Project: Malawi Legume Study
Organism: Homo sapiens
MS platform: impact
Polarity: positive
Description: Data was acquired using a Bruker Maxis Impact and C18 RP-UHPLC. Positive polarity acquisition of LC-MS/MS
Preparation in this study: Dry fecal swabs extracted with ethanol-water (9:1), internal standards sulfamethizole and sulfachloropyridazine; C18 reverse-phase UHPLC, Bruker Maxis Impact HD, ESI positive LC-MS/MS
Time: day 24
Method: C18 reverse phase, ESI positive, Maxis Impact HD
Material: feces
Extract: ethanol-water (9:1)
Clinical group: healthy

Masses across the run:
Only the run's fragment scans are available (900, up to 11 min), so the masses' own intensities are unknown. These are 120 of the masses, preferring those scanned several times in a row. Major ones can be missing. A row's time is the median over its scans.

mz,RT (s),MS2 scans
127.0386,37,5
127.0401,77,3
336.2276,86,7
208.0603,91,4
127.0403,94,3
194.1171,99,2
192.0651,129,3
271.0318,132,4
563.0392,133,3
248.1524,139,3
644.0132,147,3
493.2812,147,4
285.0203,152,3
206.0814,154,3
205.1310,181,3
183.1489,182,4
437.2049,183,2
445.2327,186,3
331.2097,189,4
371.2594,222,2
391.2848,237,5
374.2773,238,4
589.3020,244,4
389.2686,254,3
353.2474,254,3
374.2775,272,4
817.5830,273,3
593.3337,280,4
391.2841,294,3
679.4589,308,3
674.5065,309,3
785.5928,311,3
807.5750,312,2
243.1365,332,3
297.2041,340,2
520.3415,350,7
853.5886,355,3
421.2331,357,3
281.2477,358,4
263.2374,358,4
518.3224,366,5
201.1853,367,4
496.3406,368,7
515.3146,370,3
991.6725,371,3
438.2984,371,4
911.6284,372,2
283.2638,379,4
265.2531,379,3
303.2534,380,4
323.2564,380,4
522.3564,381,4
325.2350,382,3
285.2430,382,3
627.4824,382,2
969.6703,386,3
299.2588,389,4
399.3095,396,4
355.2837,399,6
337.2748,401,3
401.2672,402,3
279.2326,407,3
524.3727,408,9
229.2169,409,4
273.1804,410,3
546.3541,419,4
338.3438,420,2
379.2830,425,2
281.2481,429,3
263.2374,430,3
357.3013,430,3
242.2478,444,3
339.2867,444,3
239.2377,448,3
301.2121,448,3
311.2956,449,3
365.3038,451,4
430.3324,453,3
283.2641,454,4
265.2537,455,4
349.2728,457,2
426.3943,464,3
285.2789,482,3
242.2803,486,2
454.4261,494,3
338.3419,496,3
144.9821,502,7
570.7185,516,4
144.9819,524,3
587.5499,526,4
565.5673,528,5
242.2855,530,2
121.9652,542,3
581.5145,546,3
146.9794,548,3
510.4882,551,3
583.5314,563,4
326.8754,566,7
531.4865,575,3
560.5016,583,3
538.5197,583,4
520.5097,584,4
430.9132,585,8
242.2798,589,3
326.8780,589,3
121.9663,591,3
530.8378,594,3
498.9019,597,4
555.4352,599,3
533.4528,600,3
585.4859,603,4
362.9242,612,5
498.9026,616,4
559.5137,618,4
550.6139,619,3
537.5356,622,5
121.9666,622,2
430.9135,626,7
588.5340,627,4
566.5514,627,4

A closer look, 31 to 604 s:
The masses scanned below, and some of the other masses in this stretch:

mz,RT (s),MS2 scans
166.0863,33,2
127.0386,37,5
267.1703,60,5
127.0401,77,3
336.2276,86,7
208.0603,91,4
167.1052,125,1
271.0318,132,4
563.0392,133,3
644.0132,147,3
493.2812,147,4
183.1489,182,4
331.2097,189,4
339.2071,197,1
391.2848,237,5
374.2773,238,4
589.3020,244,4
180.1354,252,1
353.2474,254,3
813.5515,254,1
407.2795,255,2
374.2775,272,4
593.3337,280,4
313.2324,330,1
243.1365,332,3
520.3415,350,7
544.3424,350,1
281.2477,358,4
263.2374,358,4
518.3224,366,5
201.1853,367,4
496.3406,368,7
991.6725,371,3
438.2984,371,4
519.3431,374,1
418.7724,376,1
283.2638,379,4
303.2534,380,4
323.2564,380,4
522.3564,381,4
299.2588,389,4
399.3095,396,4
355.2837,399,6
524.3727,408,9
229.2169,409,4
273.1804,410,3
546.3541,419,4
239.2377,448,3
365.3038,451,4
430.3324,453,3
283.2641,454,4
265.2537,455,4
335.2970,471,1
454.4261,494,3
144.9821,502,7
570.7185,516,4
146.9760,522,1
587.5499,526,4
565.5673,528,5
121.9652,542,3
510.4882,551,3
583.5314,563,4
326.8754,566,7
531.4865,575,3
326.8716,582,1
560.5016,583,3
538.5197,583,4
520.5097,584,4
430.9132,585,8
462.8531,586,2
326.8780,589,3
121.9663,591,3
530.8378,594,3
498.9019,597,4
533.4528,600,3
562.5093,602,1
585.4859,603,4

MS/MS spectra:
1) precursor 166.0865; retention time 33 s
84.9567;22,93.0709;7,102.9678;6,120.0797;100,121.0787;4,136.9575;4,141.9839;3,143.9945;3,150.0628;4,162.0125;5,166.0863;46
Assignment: Composition C9H12NO2+; not identified further. A better scan would help confirm this.

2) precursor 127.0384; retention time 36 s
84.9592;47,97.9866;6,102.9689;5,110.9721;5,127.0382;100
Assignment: Tentative composition C6H7O3+. A better scan would help confirm this.

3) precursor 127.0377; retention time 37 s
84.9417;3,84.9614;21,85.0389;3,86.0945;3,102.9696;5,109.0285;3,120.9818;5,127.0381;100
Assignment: Likely inorganic or metal-containing ion.

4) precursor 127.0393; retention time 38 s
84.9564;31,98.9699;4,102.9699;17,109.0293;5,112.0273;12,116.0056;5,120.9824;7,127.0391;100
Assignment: Likely inorganic or metal-containing ion.

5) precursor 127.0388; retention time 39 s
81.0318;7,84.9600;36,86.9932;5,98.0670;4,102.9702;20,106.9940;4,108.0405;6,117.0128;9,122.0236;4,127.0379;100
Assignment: Likely inorganic or metal-containing ion.

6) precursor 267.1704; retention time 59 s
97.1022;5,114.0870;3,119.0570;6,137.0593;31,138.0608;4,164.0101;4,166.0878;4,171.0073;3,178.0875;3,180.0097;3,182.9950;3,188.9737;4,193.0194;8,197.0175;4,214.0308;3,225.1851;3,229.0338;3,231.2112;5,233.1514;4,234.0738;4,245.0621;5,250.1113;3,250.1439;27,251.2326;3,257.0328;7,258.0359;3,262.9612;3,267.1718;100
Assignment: C14H23N2O3+; most likely C14H22N2O3 as [M+H]+. No structure assigned.
Peaks:
  97.1022 C7H13+
  137.0593 C8H9O2+
  250.1439 C14H20NO3+ (loss of NH3)
  267.1718 C14H23N2O3+ (precursor)
Structure candidates for C14H22N2O3 [M+H]+, most likely first:
  COc1cc(CCC(=O)NCCCCN)ccc1O 0.21
  6-amino-N-[2-(3,4-dihydroxyphenyl)ethyl]hexanamide, NCCCCCC(=O)NCCc1ccc(O)c(O)c1 0.05
  not listed 0.74

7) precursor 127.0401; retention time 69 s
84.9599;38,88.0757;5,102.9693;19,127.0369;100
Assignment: Likely inorganic or metal-containing ion. A better scan would help confirm this.

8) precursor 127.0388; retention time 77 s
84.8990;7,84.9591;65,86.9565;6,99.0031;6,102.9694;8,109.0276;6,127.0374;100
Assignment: Likely inorganic or metal-containing ion.

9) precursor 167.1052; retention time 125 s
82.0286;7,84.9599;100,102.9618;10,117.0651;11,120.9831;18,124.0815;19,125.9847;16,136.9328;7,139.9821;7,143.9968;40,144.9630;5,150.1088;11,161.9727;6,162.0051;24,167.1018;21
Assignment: Unassigned.

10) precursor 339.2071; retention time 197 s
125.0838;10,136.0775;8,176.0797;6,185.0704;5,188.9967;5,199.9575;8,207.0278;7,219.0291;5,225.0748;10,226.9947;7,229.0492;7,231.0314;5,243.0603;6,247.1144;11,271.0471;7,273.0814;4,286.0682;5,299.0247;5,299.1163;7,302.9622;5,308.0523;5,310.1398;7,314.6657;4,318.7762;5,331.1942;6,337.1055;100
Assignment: Tentative composition C21H27N2O2+. Some main peaks are unassigned, so the spectrum may be mixed.

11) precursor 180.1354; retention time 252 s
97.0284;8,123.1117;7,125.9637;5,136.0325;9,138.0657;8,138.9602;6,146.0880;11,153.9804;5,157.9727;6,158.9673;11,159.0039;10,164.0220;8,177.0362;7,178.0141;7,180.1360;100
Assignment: Tentative composition C9H19NNaO+. This ion alone may not settle the call.

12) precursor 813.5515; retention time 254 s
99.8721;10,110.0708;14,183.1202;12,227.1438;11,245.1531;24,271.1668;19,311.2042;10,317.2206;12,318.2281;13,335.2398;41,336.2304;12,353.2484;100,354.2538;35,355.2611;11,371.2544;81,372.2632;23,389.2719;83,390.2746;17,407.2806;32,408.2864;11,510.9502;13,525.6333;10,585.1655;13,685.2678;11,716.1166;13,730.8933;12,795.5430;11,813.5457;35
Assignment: Tentative composition C48H77O10+. A better scan would help confirm this.

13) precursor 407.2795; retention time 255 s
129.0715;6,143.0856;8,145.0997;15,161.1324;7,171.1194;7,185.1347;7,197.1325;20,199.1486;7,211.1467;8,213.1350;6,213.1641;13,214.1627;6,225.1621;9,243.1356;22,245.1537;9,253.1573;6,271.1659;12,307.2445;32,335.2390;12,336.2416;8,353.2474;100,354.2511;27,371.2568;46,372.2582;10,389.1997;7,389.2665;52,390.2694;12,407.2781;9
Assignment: Tentative: 3-alpha-7-beta-12-keto (C24H38O5, [M+H]+), CC(CCC(=O)O)C1CCC2C3C(O)CC4CC(O)CCC4(C)C3CC(=O)C12C, or a close isomer.
Peaks:
  143.0856 C11H11+
  161.1324 C12H17+
  197.1325 C15H17+
  199.1486 C15H19+
  211.1467 C16H19+
  213.1641 C16H21+
  245.1537 C16H21O2+
  335.2390 C24H31O+
  353.2474 C24H33O2+ (loss of 3 H2O)
  407.2781 C24H39O5+ (precursor)

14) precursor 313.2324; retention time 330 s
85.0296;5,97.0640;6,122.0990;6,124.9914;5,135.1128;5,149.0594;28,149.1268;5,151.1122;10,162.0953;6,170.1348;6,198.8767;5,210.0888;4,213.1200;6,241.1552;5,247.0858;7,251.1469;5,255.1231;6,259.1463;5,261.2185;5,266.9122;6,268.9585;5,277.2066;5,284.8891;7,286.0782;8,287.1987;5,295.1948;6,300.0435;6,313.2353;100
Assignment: Fragments with one fitting formula: 151.1122 C10H15O+, 135.1128 C5H15N2O2+.

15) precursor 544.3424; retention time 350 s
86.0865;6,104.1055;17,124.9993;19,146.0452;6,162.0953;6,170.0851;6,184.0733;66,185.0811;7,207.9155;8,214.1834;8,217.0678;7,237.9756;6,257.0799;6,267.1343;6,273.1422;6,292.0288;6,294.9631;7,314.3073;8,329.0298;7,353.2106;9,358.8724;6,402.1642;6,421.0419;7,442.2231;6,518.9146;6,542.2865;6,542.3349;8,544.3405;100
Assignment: Tentative composition C28H51NO7P+.
Peaks:
  124.9993 C2H6O4P+
  146.0452 C5H8NO4+
  184.0733 C5H15NO4P+
  185.0811 C9H13O4+
  267.1343 C11H24O5P+
  314.3073 C19H40NO2+
  353.2106 C16H34O6P+

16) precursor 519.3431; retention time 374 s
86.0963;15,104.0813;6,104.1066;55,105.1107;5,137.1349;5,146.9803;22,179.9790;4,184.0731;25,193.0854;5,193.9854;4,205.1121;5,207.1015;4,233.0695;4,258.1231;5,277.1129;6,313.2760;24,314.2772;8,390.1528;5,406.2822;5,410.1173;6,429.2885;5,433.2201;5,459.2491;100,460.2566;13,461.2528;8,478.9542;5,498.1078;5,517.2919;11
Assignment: Fragments with one fitting formula: 104.1066 C5H14NO+, 104.0813 C3H10N3O+, 86.0963 C5H12N+. Commonly read as 104.1066 (choline), though other structures fit.

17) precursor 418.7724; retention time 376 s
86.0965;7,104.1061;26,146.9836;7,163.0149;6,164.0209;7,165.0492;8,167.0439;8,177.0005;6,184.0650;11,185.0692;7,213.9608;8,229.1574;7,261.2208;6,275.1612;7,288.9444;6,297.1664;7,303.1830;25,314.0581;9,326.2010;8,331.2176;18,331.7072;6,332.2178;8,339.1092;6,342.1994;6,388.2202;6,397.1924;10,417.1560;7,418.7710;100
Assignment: Fragments with one fitting formula: 104.1061 C5H14NO+, 86.0965 C5H12N+. Commonly read as 104.1061 (choline), 86.0965 (leucine or isoleucine immonium), though other structures fit.

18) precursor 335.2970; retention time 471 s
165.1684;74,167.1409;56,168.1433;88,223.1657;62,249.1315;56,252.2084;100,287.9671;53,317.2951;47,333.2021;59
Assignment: Tentative composition C22H39O2+. A better scan would help confirm this. Some main peaks are unassigned, so the spectrum may be mixed.

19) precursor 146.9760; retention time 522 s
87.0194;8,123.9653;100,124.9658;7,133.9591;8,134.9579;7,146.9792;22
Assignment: Likely inorganic or metal-containing ion.

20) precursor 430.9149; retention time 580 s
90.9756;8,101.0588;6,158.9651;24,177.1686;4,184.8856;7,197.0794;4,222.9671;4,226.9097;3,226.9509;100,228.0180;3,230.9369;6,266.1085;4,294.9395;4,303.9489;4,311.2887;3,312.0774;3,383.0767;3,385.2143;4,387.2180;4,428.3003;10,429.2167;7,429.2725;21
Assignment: Likely salt cluster ion.

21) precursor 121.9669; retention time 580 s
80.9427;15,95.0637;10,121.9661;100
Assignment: Likely inorganic or metal-containing ion. A better scan would help confirm this.

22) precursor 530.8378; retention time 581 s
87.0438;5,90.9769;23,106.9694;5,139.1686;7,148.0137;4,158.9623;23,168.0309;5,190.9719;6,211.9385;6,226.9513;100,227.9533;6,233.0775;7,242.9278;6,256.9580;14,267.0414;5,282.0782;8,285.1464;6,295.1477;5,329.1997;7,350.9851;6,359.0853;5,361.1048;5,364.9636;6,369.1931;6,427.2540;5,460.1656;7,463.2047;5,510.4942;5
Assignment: Probably not a sample metabolite as such: salt cluster ion, C5H9O12Cl2Na7K+. A better scan would help confirm this.

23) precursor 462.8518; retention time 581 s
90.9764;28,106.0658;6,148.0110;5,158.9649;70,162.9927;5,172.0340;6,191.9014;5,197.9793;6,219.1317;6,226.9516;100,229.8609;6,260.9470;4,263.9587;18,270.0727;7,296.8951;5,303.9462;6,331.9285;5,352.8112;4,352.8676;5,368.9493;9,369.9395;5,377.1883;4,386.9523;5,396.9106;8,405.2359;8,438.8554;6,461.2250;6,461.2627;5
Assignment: Likely inorganic or metal-containing ion.

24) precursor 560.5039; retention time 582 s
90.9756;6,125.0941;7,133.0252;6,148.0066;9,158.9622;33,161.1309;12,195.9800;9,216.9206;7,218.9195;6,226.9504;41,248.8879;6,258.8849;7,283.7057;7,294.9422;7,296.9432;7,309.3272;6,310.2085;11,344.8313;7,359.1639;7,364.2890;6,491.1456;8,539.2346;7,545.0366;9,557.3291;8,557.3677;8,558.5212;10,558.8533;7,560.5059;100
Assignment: Tentative composition C36H66NO3+. A better scan would help confirm this.

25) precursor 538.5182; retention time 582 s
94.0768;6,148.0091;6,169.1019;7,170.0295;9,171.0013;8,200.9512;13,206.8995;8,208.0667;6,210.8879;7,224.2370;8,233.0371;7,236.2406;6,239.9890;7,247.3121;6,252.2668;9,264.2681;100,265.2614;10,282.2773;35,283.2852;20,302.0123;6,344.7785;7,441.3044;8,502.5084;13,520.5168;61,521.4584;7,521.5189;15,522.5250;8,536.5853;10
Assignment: The fragments point to ceramide: Cer 18:1;O2/16:0, C34H67NO3, [M+H]+.
Peaks:
  224.2370 C15H30N+
  264.2681 C18H34N+
  282.2773 C18H36NO+

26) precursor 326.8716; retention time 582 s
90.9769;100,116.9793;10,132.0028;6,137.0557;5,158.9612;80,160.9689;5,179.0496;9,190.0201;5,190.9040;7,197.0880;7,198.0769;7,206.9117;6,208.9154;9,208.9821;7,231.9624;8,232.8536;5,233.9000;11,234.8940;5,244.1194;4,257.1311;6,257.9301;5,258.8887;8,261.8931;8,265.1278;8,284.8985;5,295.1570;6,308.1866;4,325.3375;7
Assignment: Likely inorganic or metal-containing ion. A better scan would help confirm this.

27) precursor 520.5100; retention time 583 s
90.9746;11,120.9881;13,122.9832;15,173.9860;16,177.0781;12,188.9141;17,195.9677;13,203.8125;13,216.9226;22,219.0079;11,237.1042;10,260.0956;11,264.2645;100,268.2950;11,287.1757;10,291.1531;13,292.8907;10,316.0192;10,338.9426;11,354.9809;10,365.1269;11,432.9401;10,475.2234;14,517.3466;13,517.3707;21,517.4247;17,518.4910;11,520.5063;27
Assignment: Appears at about the same time as scan 25, and the two masses fit one molecule, C34H67NO3, as [M+H]+ there and [M+H-H2O]+ here. That would make the ion C34H66NO2+.

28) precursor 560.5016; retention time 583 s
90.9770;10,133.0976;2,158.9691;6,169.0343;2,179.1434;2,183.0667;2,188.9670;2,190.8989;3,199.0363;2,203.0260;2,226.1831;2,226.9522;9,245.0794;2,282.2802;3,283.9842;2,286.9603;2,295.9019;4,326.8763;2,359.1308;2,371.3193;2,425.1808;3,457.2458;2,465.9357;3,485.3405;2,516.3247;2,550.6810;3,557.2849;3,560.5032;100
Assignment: Comes out with scan 25, and the two masses fit one molecule, C34H67NO3, as [M+H]+ there and [M+Na]+ here. Without that clue: Tentative composition C36H66NO3+. A better scan would help confirm this.

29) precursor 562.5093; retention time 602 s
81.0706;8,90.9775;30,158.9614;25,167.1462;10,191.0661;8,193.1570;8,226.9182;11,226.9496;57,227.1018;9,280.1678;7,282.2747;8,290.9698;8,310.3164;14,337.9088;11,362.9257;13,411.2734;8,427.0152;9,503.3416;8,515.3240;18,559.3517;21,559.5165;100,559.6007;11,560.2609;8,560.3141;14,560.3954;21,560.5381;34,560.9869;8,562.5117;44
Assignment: Fragments with one fitting formula: 81.0706 C6H9+.

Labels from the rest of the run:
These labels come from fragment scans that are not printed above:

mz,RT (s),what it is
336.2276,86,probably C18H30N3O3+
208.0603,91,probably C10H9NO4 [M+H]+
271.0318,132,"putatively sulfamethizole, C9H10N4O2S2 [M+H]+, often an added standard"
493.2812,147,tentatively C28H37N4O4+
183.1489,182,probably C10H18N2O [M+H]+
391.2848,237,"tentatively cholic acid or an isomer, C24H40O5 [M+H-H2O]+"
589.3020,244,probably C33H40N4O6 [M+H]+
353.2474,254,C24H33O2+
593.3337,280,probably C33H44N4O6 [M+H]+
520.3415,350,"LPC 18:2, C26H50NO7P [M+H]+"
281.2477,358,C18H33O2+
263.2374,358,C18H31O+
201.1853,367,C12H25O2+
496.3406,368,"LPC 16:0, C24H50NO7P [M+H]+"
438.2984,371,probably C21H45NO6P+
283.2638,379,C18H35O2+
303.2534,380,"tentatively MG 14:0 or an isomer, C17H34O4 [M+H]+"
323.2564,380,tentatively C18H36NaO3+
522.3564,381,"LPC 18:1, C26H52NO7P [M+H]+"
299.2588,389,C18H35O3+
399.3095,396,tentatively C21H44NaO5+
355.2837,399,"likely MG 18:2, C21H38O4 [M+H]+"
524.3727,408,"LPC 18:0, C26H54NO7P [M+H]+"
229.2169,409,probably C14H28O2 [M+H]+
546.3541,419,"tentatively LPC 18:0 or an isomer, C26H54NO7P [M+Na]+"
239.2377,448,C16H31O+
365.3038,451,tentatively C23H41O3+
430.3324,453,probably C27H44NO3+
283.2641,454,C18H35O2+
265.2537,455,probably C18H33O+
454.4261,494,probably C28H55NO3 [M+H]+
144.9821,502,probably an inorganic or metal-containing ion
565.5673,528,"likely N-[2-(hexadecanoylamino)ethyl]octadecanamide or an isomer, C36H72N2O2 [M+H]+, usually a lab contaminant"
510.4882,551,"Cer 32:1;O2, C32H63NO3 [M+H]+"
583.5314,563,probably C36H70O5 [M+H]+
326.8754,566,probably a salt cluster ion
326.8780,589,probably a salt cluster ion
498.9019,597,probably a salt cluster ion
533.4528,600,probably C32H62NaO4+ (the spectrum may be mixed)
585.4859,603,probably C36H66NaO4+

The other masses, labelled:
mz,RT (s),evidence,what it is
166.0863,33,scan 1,probably C9H12NO2+
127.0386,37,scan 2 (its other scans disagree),tentatively C6H7O3+
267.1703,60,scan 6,probably C14H22N2O3 [M+H]+
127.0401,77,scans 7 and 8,probably an inorganic or metal-containing ion
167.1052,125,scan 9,unassigned
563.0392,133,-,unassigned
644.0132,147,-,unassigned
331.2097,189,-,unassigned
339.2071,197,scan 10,tentatively C21H27N2O2+ (the spectrum may be mixed)
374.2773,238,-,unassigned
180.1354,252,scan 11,tentatively C9H19NNaO+
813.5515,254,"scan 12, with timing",probably [2M+H]+ of the molecule that gives 407.2795 (tentatively 3-alpha-7-beta-12-keto or an isomer)
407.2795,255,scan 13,"tentatively 3-alpha-7-beta-12-keto or an isomer, C24H38O5 [M+H]+"
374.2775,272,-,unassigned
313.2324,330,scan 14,unassigned
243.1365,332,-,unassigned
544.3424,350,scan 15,tentatively C28H51NO7P+
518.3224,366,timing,probably [M+Na]+ of the molecule that gives 496.3406 (LPC 16:0)
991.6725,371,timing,probably [2M+H]+ of the molecule that gives 496.3406 (LPC 16:0)
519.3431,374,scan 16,unassigned
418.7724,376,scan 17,unassigned
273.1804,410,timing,probably [M+2Na-H]+ of the molecule that gives 229.2169 (C14H28O2)
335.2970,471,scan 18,tentatively C22H39O2+ (the spectrum may be mixed)
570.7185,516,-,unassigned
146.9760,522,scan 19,probably an inorganic or metal-containing ion
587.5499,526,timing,"probably [M+Na]+ of the molecule that gives 565.5673 (likely N-[2-(hexadecanoylamino)ethyl]octadecanamide or an isomer), usually a lab contaminant"
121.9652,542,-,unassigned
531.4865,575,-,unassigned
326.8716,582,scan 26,probably an inorganic or metal-containing ion
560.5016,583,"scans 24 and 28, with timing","tentatively C36H66NO3+, though it may just be [M+Na]+ of the molecule that gives 538.5197 (Cer 18:1;O2/16:0)"
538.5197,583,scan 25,"Cer 18:1;O2/16:0, C34H67NO3 [M+H]+"
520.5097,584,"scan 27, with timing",probably [M+H-H2O]+ of the molecule that gives 538.5197 (Cer 18:1;O2/16:0)
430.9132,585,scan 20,probably a salt cluster ion
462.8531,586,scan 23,probably an inorganic or metal-containing ion
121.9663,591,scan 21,probably an inorganic or metal-containing ion
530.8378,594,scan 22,probably a salt cluster ion
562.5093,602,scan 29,unassigned

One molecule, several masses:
- At 255 s, 2 masses probably come from one molecule, tentatively 3-alpha-7-beta-12-keto or an isomer (C24H38O5): 407.2795 [M+H]+ and 813.5515 [2M+H]+.
- At 368 s, 3 masses probably come from one molecule, LPC 16:0 (C24H50NO7P): 496.3406 [M+H]+, 518.3224 [M+Na]+ and 991.6725 [2M+H]+.
- At 409 s, 2 masses probably come from one molecule, C14H28O2: 229.2169 [M+H]+ and 273.1804 [M+2Na-H]+.
- At 528 s, 2 masses probably come from one molecule, likely N-[2-(hexadecanoylamino)ethyl]octadecanamide or an isomer (C36H72N2O2), usually a lab contaminant: 565.5673 [M+H]+ and 587.5499 [M+Na]+.
- At 583 s, 2 masses probably come from one molecule, Cer 18:1;O2/16:0 (C34H67NO3): 538.5197 [M+H]+ and 520.5097 [M+H-H2O]+.